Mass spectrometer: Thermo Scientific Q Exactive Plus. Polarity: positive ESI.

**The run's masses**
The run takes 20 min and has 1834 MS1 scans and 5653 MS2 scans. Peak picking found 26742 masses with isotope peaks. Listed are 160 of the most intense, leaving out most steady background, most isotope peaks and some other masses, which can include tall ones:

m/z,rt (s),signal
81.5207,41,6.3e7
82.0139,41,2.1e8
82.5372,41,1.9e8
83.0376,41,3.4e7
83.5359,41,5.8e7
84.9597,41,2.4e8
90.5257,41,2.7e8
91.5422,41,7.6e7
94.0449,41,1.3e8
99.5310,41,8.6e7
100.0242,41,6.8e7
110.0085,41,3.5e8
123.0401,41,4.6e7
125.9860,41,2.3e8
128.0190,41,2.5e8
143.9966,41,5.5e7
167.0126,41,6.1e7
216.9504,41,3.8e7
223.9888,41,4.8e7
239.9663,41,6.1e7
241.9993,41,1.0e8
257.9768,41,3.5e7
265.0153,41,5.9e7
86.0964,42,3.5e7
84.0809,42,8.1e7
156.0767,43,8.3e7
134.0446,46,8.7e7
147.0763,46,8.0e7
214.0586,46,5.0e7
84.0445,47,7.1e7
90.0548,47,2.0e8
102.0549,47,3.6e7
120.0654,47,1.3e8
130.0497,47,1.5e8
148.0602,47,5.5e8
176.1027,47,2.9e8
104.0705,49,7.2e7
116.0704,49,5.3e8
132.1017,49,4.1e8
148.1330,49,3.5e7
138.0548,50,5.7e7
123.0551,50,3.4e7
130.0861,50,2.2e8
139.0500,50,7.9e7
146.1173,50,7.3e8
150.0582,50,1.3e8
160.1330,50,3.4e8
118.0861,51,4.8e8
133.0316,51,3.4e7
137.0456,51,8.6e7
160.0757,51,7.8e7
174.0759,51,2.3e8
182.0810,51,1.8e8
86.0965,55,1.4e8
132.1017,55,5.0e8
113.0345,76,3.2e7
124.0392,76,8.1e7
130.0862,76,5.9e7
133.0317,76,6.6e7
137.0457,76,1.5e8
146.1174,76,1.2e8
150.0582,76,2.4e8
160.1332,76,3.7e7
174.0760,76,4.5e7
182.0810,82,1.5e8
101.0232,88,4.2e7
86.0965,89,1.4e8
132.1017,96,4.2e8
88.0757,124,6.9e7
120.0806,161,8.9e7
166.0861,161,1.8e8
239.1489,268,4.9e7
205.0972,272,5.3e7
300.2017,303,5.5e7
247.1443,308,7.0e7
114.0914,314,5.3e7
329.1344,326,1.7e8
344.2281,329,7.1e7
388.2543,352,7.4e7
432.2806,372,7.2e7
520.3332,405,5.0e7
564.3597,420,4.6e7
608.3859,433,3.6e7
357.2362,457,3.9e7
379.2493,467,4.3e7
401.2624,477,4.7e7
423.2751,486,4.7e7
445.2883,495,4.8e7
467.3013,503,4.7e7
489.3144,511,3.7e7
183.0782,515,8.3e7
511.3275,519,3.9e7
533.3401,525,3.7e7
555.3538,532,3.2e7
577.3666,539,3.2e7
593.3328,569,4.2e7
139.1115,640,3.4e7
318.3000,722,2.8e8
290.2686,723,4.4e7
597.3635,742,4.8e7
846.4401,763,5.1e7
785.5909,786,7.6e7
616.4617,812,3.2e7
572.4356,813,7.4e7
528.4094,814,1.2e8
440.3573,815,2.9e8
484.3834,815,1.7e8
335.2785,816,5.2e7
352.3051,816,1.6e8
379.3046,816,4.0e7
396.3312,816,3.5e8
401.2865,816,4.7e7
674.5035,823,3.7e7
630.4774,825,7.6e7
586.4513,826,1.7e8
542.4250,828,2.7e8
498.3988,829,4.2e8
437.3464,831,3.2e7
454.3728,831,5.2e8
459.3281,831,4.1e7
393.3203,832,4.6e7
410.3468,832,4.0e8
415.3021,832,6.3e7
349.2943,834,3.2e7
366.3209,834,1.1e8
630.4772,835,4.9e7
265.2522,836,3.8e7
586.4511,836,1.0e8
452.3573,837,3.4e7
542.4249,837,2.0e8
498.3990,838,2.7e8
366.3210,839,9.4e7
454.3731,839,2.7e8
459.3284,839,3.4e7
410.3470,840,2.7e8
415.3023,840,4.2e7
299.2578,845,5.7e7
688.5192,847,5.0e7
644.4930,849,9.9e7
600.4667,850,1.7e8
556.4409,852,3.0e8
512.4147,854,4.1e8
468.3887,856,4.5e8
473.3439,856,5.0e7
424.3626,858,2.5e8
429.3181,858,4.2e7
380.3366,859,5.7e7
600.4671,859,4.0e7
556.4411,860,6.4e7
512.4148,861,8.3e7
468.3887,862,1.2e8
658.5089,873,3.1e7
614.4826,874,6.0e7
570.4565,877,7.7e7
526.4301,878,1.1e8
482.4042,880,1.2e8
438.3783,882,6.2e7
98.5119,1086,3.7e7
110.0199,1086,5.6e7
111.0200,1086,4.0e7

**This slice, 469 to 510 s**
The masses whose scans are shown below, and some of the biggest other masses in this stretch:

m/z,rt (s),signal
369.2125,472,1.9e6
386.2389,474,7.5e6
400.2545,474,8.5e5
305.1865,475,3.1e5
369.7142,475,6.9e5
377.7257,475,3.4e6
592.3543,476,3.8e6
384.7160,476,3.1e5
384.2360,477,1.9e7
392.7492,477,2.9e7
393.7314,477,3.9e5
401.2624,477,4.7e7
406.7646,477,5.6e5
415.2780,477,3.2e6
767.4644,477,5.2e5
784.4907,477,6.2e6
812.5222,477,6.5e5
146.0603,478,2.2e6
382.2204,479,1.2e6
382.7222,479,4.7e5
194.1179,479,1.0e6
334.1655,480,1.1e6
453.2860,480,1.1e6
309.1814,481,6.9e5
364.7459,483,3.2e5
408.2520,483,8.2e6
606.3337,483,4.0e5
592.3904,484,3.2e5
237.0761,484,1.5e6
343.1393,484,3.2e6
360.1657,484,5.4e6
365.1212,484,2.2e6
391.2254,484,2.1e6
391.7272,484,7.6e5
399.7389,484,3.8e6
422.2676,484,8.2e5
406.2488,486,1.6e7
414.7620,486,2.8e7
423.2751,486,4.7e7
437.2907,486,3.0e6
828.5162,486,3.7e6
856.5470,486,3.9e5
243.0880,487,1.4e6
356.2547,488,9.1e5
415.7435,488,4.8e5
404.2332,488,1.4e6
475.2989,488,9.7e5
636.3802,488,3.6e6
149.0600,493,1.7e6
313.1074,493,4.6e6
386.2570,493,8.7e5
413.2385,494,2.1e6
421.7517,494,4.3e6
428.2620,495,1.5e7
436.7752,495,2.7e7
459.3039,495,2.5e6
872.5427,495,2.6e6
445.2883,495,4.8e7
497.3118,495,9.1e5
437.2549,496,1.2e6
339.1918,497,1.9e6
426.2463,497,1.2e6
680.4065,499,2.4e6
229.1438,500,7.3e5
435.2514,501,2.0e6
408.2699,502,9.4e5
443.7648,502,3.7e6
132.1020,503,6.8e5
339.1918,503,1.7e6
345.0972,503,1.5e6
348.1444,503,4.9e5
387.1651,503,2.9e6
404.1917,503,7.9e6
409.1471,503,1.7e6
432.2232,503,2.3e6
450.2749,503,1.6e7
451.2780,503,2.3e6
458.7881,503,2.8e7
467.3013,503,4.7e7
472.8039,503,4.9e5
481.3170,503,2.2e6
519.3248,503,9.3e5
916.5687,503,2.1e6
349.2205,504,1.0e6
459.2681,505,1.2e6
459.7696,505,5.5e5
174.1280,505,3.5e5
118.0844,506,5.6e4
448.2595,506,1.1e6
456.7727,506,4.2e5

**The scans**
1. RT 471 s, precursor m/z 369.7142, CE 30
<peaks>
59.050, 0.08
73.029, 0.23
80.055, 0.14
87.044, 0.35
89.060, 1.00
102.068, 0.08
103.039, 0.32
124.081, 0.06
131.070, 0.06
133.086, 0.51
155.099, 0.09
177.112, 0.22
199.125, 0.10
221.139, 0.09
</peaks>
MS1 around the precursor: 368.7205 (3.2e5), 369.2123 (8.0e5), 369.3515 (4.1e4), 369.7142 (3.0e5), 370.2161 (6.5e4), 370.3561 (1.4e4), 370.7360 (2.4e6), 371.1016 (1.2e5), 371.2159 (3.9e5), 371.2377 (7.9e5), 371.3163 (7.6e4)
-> Low-mass fragments fit 131.070 C6H11O3+, 103.039 C4H7O3+, 89.060 C4H9O2+, 87.044 C4H7O2+, 73.029 C3H5O2+, 59.050 C3H7O+. No formula scored well. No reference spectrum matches. The spectrum may be mixed.

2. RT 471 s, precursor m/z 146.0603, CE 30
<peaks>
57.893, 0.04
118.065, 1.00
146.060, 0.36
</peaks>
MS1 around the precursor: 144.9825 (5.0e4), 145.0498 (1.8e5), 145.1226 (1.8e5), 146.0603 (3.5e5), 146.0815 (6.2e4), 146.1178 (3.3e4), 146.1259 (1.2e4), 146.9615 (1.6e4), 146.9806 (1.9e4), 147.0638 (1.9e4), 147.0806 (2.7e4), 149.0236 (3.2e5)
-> Composition C9H8NO+; not identified further. A better scan would help confirm this.
Assigned peaks:
- 118.065 C8H8N+ (CO lost)
- 146.060 precursor

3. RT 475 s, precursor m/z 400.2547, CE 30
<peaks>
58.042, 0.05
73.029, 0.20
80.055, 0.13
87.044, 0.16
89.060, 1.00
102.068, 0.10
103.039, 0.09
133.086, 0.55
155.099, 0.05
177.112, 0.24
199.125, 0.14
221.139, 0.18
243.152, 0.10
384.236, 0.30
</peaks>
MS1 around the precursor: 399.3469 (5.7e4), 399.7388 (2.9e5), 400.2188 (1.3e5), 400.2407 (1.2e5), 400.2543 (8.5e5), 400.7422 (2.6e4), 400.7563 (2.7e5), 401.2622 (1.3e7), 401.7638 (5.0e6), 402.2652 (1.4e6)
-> Low-mass fragments fit 103.039 C4H7O3+, 89.060 C4H9O2+, 87.044 C4H7O2+, 73.029 C3H5O2+. Tentative formulas, best first: C17H38NO9+ 0.17. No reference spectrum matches. The spectrum may be mixed.

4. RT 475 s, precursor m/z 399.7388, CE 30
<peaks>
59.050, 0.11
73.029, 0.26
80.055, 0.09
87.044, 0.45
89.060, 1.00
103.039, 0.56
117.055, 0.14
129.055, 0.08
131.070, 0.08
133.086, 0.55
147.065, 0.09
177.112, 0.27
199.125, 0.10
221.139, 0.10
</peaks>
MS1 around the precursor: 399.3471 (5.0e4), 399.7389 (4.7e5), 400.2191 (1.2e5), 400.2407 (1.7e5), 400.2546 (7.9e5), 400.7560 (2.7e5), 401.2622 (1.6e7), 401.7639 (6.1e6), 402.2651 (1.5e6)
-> Low-mass fragments fit 147.065 C6H11O4+, 131.070 C6H11O3+, 129.055 C6H9O3+, 117.055 C5H9O3+, 103.039 C4H7O3+, 89.060 C4H9O2+, 87.044 C4H7O2+, 73.029 C3H5O2+, 59.050 C3H7O+. No formula scored well. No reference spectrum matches. The spectrum may be mixed.

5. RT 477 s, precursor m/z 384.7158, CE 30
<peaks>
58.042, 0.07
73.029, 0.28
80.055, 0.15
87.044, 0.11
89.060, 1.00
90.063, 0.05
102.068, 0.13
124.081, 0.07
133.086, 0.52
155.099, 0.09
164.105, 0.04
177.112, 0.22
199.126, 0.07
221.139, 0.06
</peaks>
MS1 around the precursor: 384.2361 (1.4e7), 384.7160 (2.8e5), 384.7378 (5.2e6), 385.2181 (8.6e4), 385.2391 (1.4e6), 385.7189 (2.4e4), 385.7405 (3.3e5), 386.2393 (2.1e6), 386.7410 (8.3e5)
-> Low-mass fragments fit 89.060 C4H9O2+, 87.044 C4H7O2+, 73.029 C3H5O2+. No formula scored well. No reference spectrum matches. The spectrum may be mixed.

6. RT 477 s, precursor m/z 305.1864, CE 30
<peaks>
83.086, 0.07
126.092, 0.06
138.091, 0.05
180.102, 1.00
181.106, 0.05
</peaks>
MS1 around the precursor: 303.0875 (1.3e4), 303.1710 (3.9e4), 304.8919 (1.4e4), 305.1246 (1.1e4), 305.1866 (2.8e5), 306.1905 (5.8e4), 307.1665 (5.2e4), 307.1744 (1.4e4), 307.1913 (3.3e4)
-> Tentative formulas, best first: C17H25N2O3+ 0.81. Top candidate: [M+H]+ of C17H24N2O3. Under C17H25N2O3+: fragment formulas: 180.102 C10H14NO2+, 138.091 C8H12NO+, 126.092 C7H12NO+, 83.086 C6H11+. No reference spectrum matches.

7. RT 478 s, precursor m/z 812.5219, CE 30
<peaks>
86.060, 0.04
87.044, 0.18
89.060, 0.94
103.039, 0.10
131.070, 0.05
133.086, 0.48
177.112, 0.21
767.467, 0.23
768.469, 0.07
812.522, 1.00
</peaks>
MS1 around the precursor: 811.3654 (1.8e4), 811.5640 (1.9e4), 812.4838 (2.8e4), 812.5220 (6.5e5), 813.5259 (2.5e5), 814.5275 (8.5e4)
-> Likely formula C36H74O18 ([M+NH4]+, ion C36H78NO18+). Class: Organooxygen compounds.
Assigned peaks:
- 87.044 C4H7O2+
- 89.060 C4H9O2+
- 103.039 C4H7O3+
- 131.070 C6H11O3+
- 177.112 C8H17O4+
- 767.467 C34H71O18+ (C2H7N lost)
- 812.522 precursor

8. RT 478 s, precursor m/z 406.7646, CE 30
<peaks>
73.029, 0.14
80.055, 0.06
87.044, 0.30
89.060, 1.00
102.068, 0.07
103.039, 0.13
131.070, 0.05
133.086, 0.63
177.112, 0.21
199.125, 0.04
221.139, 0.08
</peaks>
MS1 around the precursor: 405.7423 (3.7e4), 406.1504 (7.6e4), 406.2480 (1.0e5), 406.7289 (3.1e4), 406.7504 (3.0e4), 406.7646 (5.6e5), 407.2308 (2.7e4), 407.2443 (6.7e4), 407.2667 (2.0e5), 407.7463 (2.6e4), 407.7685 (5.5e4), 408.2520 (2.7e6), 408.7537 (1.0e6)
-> Low-mass fragments fit 103.039 C4H7O3+, 89.060 C4H9O2+, 87.044 C4H7O2+, 73.029 C3H5O2+. No formula scored well. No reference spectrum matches. The spectrum may be mixed.

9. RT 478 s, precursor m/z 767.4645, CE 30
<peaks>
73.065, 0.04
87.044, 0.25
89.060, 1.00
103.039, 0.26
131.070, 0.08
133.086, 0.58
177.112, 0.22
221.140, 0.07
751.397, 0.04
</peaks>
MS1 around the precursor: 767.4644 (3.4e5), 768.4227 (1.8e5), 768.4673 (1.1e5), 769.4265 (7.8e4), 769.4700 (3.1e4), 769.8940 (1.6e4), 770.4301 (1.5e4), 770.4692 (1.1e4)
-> Comes out with scan 7, which has this ion among its fragments, so it may be a piece broken off in the ion source. Going by this scan only: Likely HO-PEG17-OH, OCCOCCOCCOCCOCCOCCOCCOCCOCCOCCOCCOCCOCCOCCOCCOCCOCCO (C34H70O18, [M+H]+). Class: Organooxygen compounds.
Candidates for C34H70O18 [M+H]+, with the chance of each:
- HO-PEG17-OH, OCCOCCOCCOCCOCCOCCOCCOCCOCCOCCOCCOCCOCCOCCOCCOCCOCCO (79%)
- something else (21%)
Assigned peaks:
- 73.065 C4H9O+
- 87.044 C4H7O2+
- 89.060 C4H9O2+ from *CCOCCO
- 103.039 C4H7O3+
- 131.070 C6H11O3+
- 177.112 C8H17O4+ from *CCOCCOCCOCCO

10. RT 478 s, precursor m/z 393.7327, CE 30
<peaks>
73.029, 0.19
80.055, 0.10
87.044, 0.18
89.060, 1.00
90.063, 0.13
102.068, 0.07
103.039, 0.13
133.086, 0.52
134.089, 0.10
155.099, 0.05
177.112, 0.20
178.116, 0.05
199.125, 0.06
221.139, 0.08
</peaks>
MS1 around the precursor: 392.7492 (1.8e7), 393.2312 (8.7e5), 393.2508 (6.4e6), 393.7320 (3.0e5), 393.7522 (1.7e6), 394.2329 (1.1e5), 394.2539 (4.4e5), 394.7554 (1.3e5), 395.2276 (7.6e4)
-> Low-mass fragments fit 103.039 C4H7O3+, 89.060 C4H9O2+, 87.044 C4H7O2+, 73.029 C3H5O2+. No formula scored well. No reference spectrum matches. The spectrum may be mixed.

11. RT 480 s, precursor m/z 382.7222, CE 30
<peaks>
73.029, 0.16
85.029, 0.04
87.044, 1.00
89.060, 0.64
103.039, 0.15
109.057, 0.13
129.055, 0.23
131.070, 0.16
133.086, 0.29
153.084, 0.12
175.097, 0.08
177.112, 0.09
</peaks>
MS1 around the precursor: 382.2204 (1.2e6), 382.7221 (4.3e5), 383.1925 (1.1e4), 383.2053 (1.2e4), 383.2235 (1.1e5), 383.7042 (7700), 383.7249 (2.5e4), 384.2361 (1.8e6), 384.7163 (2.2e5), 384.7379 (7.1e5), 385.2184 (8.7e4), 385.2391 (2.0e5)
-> Low-mass fragments fit 131.070 C6H11O3+, 129.055 C6H9O3+, 103.039 C4H7O3+, 89.060 C4H9O2+, 87.044 C4H7O2+, 73.029 C3H5O2+. No formula scored well. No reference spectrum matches. The spectrum may be mixed.

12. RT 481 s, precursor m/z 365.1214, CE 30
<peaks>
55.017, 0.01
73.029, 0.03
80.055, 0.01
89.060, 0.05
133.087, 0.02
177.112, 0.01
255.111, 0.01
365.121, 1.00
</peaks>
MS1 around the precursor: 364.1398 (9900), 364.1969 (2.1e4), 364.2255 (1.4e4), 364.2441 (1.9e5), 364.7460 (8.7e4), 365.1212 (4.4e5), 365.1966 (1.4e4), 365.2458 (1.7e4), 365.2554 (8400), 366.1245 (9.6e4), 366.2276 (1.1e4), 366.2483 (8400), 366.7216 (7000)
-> Best ion formula, uncertain: C16H22NaO8+. A better scan would help confirm this.
Assigned peaks:
- 55.017 C3H3O+
- 73.029 C3H5O2+
- 89.060 C4H9O2+
- 177.112 C8H17O4+ (C8H5NaO4 lost)
- 365.121 precursor

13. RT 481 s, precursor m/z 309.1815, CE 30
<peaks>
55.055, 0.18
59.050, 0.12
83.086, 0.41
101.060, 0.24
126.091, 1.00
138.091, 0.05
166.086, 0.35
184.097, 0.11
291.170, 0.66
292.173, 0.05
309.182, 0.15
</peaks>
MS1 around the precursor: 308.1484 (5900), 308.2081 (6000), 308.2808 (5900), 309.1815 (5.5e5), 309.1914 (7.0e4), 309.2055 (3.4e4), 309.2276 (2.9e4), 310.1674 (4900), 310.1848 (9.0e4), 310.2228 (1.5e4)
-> Losses from the precursor: H2O to 291.170. Tentative formulas, best first: C16H25N2O4+ 0.67. Top candidate: [M+H]+ of C16H24N2O4. Under C16H25N2O4+: assigned product ions: 291.170 C16H23N2O3+, 184.097 C9H14NO3+, 166.086 C9H12NO2+, 138.091 C8H12NO+, 126.091 C7H12NO+, 101.060 C5H9O2+, 83.086 C6H11+, 59.050 C3H7O+, 55.055 C4H7+. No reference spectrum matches.

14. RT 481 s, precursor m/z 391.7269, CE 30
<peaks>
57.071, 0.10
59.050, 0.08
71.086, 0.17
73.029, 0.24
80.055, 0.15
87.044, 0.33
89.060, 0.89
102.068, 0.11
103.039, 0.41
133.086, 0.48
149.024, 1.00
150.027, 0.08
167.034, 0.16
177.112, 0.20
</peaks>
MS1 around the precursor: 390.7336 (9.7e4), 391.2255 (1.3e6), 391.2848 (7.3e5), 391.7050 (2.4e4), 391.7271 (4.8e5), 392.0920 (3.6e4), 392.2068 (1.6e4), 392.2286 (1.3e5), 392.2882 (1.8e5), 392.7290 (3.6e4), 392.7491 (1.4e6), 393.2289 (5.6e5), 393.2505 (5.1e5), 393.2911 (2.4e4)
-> Low-mass fragments fit 103.039 C4H7O3+, 89.060 C4H9O2+, 87.044 C4H7O2+, 73.029 C3H5O2+, 71.086 C5H11+, 59.050 C3H7O+, 57.071 C4H9+. No formula scored well. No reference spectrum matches. The spectrum may be mixed.

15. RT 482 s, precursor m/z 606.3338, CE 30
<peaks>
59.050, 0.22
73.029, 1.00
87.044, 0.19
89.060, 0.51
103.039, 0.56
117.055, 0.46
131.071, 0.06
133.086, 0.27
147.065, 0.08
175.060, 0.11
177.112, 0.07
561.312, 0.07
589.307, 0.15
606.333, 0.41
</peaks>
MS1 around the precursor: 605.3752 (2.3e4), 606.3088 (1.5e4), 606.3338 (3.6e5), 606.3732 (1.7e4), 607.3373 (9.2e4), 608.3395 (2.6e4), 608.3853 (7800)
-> Likely formula C25H48O15 ([M+NH4]+, ion C25H52NO15+). Class: Carboxylic acids and derivatives.
Candidates for C25H48O15 [M+NH4]+, with the chance of each:
- O=COCCOCCOCCOCCOCCOCCOCCOCCOCCOCCOCCOCC(=O)O (in silico) (15%)
- COC(=O)COCCOCCOCCOCCOCCOCCOCCOCCOCCOCCOCC(=O)O (7%)
- something else (78%)
Assigned peaks:
- 59.050 C3H7O+
- 73.029 C3H5O2+
- 87.044 C4H7O2+
- 89.060 C4H9O2+
- 103.039 C4H7O3+
- 117.055 C5H9O3+
- 131.071 C6H11O3+
- 147.065 C6H11O4+
- 175.060 C7H11O5+
- 177.112 C8H17O4+
- 561.312 C24H49O14+ (CH3NO lost)
- 589.307 C25H49O15+ (NH3 lost)
- 606.333 precursor

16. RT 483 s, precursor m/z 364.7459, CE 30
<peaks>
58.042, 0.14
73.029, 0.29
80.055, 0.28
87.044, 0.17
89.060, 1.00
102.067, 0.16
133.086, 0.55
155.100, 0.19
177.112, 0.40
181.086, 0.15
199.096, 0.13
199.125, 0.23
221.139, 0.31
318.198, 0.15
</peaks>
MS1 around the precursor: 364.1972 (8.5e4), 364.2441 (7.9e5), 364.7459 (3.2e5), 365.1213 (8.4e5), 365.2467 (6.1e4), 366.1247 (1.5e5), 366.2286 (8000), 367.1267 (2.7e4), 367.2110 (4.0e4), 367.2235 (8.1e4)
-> Low-mass fragments fit 89.060 C4H9O2+, 87.044 C4H7O2+, 73.029 C3H5O2+. No formula scored well. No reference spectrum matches. The spectrum may be mixed.

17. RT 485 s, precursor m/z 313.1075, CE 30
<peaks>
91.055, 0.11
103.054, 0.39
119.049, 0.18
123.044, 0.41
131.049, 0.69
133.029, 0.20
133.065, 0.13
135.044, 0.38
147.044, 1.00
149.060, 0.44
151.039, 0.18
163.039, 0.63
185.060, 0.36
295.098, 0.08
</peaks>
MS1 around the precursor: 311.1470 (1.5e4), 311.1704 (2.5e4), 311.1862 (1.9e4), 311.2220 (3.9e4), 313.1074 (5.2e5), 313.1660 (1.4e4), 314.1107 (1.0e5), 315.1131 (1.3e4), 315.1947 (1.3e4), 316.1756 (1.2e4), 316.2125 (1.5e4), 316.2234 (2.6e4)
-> Likely formula C18H16O5 ([M+H]+, ion C18H17O5+).
Assigned peaks:
- 91.055 C7H7+
- 103.054 C8H7+
- 119.049 C8H7O+ (C10H10O4 lost)
- 123.044 C7H7O2+ (C11H10O3 lost)
- 131.049 C9H7O+ (C9H10O4 lost)
- 133.029 C8H5O2+ (C10H12O3 lost)
- 133.065 C9H9O+ (C9H8O4 lost)
- 135.044 C8H7O2+ (C10H10O3 lost)
- 147.044 C9H7O2+ (C9H10O3 lost)
- 149.060 C9H9O2+ (C9H8O3 lost)
- 151.039 C8H7O3+ (C10H10O2 lost)
- 163.039 C9H7O3+ (C9H10O2 lost)
- 185.060 C12H9O2+ (C6H8O3 lost)
- 295.098 C18H15O4+ (H2O lost)

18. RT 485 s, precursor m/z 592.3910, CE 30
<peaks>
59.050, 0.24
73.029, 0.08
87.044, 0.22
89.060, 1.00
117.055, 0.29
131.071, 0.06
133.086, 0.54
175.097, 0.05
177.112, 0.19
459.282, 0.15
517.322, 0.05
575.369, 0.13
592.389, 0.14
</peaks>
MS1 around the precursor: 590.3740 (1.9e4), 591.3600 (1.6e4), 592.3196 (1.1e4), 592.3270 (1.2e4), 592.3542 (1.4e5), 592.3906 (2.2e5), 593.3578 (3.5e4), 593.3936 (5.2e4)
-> [M+NH4]+ of C26H54O13; a weak lead is OCCOCCOCCOCCOCCOCCCCOCCOCCOCCOCCOCCOCCO or something close to it. Class: Organooxygen compounds.
Assigned peaks:
- 59.050 C3H7O+
- 73.029 C3H5O2+
- 87.044 C4H7O2+
- 89.060 C4H9O2+
- 117.055 C5H9O3+
- 131.071 C6H11O3+
- 175.097 C8H15O4+
- 177.112 C8H17O4+
- 459.282 C23H41NO8+•
- 517.322 C23H49O12+ (C3H9NO lost)
- 592.389 precursor

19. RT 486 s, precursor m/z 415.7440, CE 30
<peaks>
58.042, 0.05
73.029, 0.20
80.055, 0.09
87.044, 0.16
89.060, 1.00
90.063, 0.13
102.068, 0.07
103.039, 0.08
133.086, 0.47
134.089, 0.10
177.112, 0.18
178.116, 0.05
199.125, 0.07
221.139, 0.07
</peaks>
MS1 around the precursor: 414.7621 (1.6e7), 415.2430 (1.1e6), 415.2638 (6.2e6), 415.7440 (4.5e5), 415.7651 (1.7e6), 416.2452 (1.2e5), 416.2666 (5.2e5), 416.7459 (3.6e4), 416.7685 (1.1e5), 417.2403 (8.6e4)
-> Low-mass fragments fit 103.039 C4H7O3+, 89.060 C4H9O2+, 87.044 C4H7O2+, 73.029 C3H5O2+. No formula scored well. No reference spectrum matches. The spectrum may be mixed.

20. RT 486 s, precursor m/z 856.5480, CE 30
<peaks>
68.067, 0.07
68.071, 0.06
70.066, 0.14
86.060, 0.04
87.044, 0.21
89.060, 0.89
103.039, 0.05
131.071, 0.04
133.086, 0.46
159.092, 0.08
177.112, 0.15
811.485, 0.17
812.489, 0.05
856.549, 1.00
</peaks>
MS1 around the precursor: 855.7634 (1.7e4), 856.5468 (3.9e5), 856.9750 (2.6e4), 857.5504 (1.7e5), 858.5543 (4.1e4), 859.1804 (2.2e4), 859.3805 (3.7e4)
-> Best ion formula, uncertain: C38H82NO19+.
Candidates for C38H78O19 [M+NH4]+, with the chance of each:
- OCCOCCOCCOCCOCCOCCOCCOCCOCCCCOCCOCCOCCOCCOCCOCCOCCOCCOCCO (8%)
- CCOCCOCCOCCOCCOCCOCCOCCOCCOCCOCCOCCOCCOCCOCCOCCOCCOCCOCCO (in silico) (5%)
- something else (87%)
Assigned peaks:
- 87.044 C4H7O2+
- 89.060 C4H9O2+
- 103.039 C4H7O3+
- 131.071 C6H11O3+
- 177.112 C8H17O4+
- 856.549 precursor

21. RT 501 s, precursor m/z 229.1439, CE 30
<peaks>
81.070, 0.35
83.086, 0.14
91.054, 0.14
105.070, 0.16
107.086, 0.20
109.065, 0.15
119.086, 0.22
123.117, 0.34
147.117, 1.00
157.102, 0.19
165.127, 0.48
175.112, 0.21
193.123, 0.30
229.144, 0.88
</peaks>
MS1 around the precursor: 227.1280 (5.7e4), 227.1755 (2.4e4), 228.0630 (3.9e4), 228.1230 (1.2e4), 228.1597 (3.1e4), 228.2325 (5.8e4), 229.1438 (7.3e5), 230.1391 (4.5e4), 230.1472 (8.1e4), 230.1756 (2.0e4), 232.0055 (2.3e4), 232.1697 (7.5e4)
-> A weak lead: FA 12:2;O2, C12H20O4, [M+H]+.
Assigned peaks:
- 81.070 C6H9+ (C6H12O4 lost)
- 83.086 C6H11+ (C6H10O4 lost)
- 91.054 C7H7+
- 105.070 C8H9+
- 107.086 C8H11+ (C4H10O4 lost)
- 109.065 C7H9O+ (C5H12O3 lost)
- 119.086 C9H11+
- 123.117 C9H15+ (C3H6O4 lost)
- 147.117 C11H15+
- 157.102 C12H13+
- 165.127 C11H17O+ (CH2O2 + H2O lost)
- 175.112 C12H15O+ (3 H2O lost)
- 193.123 C12H17O2+ (2 H2O lost)
- 229.144 precursor

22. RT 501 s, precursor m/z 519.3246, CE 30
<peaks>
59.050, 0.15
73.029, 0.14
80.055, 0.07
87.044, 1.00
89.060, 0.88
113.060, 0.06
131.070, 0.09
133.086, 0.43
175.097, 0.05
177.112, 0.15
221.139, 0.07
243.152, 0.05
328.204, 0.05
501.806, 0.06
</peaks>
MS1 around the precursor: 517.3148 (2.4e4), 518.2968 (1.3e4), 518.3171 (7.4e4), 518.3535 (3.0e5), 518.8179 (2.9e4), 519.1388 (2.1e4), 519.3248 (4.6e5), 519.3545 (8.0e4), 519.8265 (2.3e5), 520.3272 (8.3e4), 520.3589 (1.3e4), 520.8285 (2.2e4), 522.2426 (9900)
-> Low-mass fragments fit 131.070 C6H11O3+, 113.060 C6H9O2+, 89.060 C4H9O2+, 87.044 C4H7O2+, 73.029 C3H5O2+, 59.050 C3H7O+. No formula scored well. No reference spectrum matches.

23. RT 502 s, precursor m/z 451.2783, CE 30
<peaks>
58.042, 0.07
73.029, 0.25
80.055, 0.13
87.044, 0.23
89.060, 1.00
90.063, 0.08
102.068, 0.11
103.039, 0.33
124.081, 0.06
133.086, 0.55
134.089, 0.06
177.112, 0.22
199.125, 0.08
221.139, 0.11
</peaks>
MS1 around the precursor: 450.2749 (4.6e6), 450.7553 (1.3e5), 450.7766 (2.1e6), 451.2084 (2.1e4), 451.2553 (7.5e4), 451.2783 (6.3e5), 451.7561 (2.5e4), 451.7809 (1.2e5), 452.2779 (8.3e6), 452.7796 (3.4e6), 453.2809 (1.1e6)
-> Low-mass fragments fit 103.039 C4H7O3+, 89.060 C4H9O2+, 87.044 C4H7O2+, 73.029 C3H5O2+. No formula scored well. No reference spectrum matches. The spectrum may be mixed.

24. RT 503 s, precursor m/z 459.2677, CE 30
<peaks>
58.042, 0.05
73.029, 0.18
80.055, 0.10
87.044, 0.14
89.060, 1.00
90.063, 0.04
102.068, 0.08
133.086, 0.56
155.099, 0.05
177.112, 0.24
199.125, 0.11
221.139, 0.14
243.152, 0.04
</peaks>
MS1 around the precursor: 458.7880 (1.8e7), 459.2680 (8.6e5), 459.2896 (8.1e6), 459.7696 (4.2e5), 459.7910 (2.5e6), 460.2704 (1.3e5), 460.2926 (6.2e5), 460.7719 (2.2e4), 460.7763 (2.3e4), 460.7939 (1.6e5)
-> Low-mass fragments fit 89.060 C4H9O2+, 87.044 C4H7O2+, 73.029 C3H5O2+. No formula scored well. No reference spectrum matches. The spectrum may be mixed.

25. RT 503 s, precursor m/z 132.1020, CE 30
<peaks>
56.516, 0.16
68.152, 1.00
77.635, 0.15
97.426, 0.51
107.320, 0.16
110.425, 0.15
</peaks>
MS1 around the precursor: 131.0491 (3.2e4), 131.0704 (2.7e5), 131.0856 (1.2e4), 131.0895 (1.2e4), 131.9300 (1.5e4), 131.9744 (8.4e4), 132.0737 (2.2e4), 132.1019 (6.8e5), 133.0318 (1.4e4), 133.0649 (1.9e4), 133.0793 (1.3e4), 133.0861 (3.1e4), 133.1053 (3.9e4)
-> Composition C6H14NO2+; not identified further. A better scan would help confirm this. Some main peaks are unassigned, so the spectrum may be mixed.

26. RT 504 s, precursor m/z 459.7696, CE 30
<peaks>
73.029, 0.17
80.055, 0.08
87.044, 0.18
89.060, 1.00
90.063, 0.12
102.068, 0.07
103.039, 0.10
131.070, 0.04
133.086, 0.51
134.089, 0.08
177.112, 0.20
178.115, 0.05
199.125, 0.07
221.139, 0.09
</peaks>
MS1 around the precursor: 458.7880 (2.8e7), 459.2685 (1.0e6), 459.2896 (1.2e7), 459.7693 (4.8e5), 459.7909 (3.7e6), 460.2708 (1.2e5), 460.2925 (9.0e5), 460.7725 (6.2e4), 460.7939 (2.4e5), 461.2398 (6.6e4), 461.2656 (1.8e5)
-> Low-mass fragments fit 103.039 C4H7O3+, 89.060 C4H9O2+, 87.044 C4H7O2+, 73.029 C3H5O2+. No formula scored well. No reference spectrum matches. The spectrum may be mixed.

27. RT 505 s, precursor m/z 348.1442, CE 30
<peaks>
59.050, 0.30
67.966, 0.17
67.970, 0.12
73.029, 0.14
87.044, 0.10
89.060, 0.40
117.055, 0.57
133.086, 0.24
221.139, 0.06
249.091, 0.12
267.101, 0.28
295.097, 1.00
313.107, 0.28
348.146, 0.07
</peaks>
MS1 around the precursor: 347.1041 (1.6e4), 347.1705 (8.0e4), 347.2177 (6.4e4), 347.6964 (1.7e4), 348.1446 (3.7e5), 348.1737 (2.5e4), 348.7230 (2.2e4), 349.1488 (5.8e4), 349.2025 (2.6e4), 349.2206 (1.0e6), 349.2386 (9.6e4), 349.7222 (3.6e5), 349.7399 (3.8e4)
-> Best ion formula, uncertain: C18H22NO6+.
Assigned peaks:
- 59.050 C3H7O+
- 73.029 C3H5O2+
- 87.044 C4H7O2+
- 89.060 C4H9O2+
- 117.055 C5H9O3+
- 249.091 C17H13O2+
- 267.101 C17H15O3+
- 295.097 C18H15O4+ (2 H2O + NH3 lost)
- 313.107 C18H17O5+ (H2O + NH3 lost)
- 348.146 precursor

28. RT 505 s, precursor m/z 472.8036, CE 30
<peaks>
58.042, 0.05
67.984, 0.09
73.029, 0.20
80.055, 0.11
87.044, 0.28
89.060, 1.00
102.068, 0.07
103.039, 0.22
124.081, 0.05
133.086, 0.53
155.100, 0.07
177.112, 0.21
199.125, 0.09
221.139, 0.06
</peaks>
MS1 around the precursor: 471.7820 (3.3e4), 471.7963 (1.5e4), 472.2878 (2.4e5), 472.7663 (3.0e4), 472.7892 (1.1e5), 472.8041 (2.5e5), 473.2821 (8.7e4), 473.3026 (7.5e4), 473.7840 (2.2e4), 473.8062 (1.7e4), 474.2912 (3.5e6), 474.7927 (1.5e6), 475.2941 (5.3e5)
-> Low-mass fragments fit 103.039 C4H7O3+, 89.060 C4H9O2+, 87.044 C4H7O2+, 73.029 C3H5O2+. No formula scored well. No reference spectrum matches. The spectrum may be mixed.

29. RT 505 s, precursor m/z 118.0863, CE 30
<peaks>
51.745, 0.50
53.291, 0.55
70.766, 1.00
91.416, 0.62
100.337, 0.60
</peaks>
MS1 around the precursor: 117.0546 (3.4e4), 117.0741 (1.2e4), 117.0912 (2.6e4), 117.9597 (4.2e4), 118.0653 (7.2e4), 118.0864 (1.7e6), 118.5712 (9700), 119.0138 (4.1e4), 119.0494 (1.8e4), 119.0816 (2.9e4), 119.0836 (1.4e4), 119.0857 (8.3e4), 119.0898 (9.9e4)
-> Best ion formula, uncertain: C5H12NO2+. A better scan would help confirm this. Some main peaks are unassigned, so the spectrum may be mixed.

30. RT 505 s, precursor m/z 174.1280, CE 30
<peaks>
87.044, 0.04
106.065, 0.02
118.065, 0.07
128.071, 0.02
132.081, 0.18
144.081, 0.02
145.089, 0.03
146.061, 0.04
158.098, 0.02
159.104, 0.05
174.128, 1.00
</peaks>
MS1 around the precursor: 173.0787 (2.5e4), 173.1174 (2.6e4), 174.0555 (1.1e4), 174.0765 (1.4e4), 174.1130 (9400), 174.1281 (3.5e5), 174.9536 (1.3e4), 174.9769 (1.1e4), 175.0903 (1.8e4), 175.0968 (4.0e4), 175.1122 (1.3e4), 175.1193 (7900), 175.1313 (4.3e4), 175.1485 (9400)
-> Likely 2,2,4-Trimethyl-1,2-dihydroquinoline, CC1=CC(C)(C)Nc2ccccc21 or a close isomer (C12H15N, [M+H]+). Class: Quinolines and derivatives.
Candidates for C12H15N [M+H]+, with the chance of each:
- 2,2,4-Trimethyl-1,2-dihydroquinoline, CC1=CC(C)(C)Nc2ccccc21 (42%)
- something else (58%)
Assigned peaks:
- 106.065 C7H8N+ (C5H8 lost)
- 118.065 C8H8N+ (C4H8 lost)
- 132.081 C9H10N+ (C3H6 lost)
- 144.081 C10H10N+ (C2H6 lost)
- 145.089 C10H11N+•
- 159.104 C11H13N+•
- 174.128 precursor

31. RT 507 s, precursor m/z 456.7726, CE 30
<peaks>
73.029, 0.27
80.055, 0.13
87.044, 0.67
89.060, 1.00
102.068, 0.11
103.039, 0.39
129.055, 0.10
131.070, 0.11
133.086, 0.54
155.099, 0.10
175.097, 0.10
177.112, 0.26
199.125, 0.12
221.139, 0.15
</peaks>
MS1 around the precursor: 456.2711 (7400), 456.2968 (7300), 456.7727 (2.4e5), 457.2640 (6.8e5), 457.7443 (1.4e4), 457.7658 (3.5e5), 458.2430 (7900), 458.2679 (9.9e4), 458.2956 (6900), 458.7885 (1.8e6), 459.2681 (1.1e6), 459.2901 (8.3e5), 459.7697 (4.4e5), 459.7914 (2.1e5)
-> Low-mass fragments fit 131.070 C6H11O3+, 129.055 C6H9O3+, 103.039 C4H7O3+, 89.060 C4H9O2+, 87.044 C4H7O2+, 73.029 C3H5O2+. No formula scored well. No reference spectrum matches. The spectrum may be mixed.

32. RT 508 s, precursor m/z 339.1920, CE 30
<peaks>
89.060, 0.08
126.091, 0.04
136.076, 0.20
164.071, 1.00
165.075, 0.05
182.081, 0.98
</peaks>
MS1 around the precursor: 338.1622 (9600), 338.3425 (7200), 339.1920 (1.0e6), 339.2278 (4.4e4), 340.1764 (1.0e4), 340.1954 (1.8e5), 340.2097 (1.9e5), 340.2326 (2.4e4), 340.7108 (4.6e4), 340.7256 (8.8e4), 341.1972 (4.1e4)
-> Low-mass fragments fit 136.076 C8H10NO+, 89.060 C4H9O2+. Tentative formulas, best first: C17H27N2O5+ 0.35. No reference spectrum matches.

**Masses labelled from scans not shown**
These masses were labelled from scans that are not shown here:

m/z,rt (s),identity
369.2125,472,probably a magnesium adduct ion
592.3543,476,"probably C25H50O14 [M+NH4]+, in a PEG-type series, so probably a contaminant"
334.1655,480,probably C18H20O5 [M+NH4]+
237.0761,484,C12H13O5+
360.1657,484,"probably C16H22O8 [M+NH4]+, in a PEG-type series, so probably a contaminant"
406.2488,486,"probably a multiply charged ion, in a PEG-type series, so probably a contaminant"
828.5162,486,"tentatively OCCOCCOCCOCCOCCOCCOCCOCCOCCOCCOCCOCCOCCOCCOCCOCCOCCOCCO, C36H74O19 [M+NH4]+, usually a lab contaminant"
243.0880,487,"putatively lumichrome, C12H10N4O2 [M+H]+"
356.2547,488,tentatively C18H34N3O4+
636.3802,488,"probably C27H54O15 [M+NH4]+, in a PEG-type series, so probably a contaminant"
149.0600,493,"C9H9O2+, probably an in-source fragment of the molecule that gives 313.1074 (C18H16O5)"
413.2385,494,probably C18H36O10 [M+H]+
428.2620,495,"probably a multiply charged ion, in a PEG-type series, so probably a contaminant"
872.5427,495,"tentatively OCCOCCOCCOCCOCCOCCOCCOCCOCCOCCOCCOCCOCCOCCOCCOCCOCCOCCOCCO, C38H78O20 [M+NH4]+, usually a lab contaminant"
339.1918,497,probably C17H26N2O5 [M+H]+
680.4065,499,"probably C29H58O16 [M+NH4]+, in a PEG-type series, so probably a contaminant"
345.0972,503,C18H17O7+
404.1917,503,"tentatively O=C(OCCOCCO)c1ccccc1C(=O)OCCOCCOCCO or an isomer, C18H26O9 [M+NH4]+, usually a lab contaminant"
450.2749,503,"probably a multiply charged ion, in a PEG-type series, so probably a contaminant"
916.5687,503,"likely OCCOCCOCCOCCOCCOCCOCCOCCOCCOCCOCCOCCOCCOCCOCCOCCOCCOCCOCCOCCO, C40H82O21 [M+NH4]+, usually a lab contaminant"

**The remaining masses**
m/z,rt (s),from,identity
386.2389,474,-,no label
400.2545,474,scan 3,no label
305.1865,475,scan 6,no label
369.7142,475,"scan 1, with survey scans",probably an isotope peak of 369.2125
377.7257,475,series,"likely a PEG-type polymer or detergent, in a series with steps of C2H4O"
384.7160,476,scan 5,no label
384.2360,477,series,"likely a PEG-type polymer or detergent, in a series with steps of C2H4O"
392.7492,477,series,"likely a PEG-type polymer or detergent, in a series with steps of C2H4O"
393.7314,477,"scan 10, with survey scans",probably an isotope peak of 393.2296
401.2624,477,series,"likely a PEG-type polymer or detergent, in a series with steps of C2H4O"
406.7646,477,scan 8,no label
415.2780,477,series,"likely a PEG-type polymer or detergent, in a series with steps of C2H4O"
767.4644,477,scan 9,"likely HO-PEG17-OH, C34H70O18 [M+H]+, usually a lab contaminant"
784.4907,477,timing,"probably [M+NH4]+ of the molecule that gives 767.4644 (likely HO-PEG17-OH), usually a lab contaminant"
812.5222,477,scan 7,probably C36H74O18 [M+NH4]+
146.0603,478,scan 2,probably C9H8NO+
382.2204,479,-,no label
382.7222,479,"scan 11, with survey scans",probably an isotope peak of 382.2204
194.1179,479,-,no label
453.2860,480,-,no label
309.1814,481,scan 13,no label
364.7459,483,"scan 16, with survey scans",probably an isotope peak of 364.2440
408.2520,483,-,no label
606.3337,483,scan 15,probably C25H48O15 [M+NH4]+
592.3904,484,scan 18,"tentatively OCCOCCOCCOCCOCCOCCCCOCCOCCOCCOCCOCCOCCO or an isomer, C26H54O13 [M+NH4]+, usually a lab contaminant"
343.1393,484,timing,"probably [M+H]+ of the molecule that gives 360.1657 (C16H22O8), in a PEG-type series, so probably a contaminant"
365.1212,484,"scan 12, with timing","probably [M+Na]+ of the molecule that gives 360.1657 (C16H22O8), in a PEG-type series, so probably a contaminant"
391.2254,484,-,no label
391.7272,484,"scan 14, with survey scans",probably an isotope peak of 391.2254
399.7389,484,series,"likely a PEG-type polymer or detergent, in a series with steps of C2H4O"
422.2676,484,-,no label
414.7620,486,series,"likely a PEG-type polymer or detergent, in a series with steps of C2H4O"
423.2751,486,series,"likely a PEG-type polymer or detergent, in a series with steps of C2H4O"
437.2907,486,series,"likely a PEG-type polymer or detergent, in a series with steps of C2H4O"
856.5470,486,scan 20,tentatively C38H82NO19+
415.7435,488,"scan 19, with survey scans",probably an isotope peak of 415.2424
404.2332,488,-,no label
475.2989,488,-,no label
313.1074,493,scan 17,probably C18H16O5 [M+H]+
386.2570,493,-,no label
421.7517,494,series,"likely a PEG-type polymer or detergent, in a series with steps of C2H4O"
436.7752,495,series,"likely a PEG-type polymer or detergent, in a series with steps of C2H4O"
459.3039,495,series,"likely a PEG-type polymer or detergent, in a series with steps of C2H4O"
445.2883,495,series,"likely a PEG-type polymer or detergent, in a series with steps of C2H4O"
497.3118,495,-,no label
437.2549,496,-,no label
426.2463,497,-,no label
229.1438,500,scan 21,"tentatively FA 12:2;O2, C12H20O4 [M+H]+"
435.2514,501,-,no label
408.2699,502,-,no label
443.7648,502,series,"likely a PEG-type polymer or detergent, in a series with steps of C2H4O"
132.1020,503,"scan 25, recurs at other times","probably C6H14NO2+ (the spectrum may be mixed) (perhaps background, or a peak's tail)"
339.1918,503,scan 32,no label
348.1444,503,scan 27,tentatively C18H22NO6+
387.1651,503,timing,"probably [M+H]+ of the molecule that gives 404.1917 (tentatively O=C(OCCOCCO)c1ccccc1C(=O)OCCOCCOCCO or an isomer), usually a lab contaminant"
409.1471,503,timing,"probably [M+Na]+ of the molecule that gives 404.1917 (tentatively O=C(OCCOCCO)c1ccccc1C(=O)OCCOCCOCCO or an isomer), usually a lab contaminant"
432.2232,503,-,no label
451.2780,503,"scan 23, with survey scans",probably an isotope peak of 450.2749
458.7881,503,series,"likely a PEG-type polymer or detergent, in a series with steps of C2H4O"
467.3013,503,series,"likely a PEG-type polymer or detergent, in a series with steps of C2H4O"
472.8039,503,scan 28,no label
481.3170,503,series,"likely a PEG-type polymer or detergent, in a series with steps of C2H4O"
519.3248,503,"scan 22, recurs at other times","no label (perhaps background, or a peak's tail)"
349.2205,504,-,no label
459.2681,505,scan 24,no label
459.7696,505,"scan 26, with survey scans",probably an isotope peak of 459.2681
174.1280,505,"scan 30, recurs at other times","likely 2,2,4-Trimethyl-1,2-dihydroquinoline or an isomer, C12H15N [M+H]+, usually a lab contaminant (perhaps background, or a peak's tail)"
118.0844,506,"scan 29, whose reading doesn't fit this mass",no label
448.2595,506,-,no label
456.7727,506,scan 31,no label

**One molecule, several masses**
- At 477 s, 2 masses probably come from one molecule, likely HO-PEG17-OH (C34H70O18), usually a lab contaminant: 767.4644 [M+H]+ and 784.4907 [M+NH4]+.
- At 484 s, 3 masses probably come from one molecule, C16H22O8, in a PEG-type series, so probably a contaminant: 360.1657 [M+NH4]+, 343.1393 [M+H]+ and 365.1212 [M+Na]+.
- At 493 s, 2 masses probably come from one molecule, C18H16O5: 313.1074 [M+H]+ and 149.0600 fragment.
- At 503 s, 3 masses probably come from one molecule, tentatively O=C(OCCOCCO)c1ccccc1C(=O)OCCOCCOCCO or an isomer (C18H26O9), usually a lab contaminant: 404.1917 [M+NH4]+, 387.1651 [M+H]+ and 409.1471 [M+Na]+.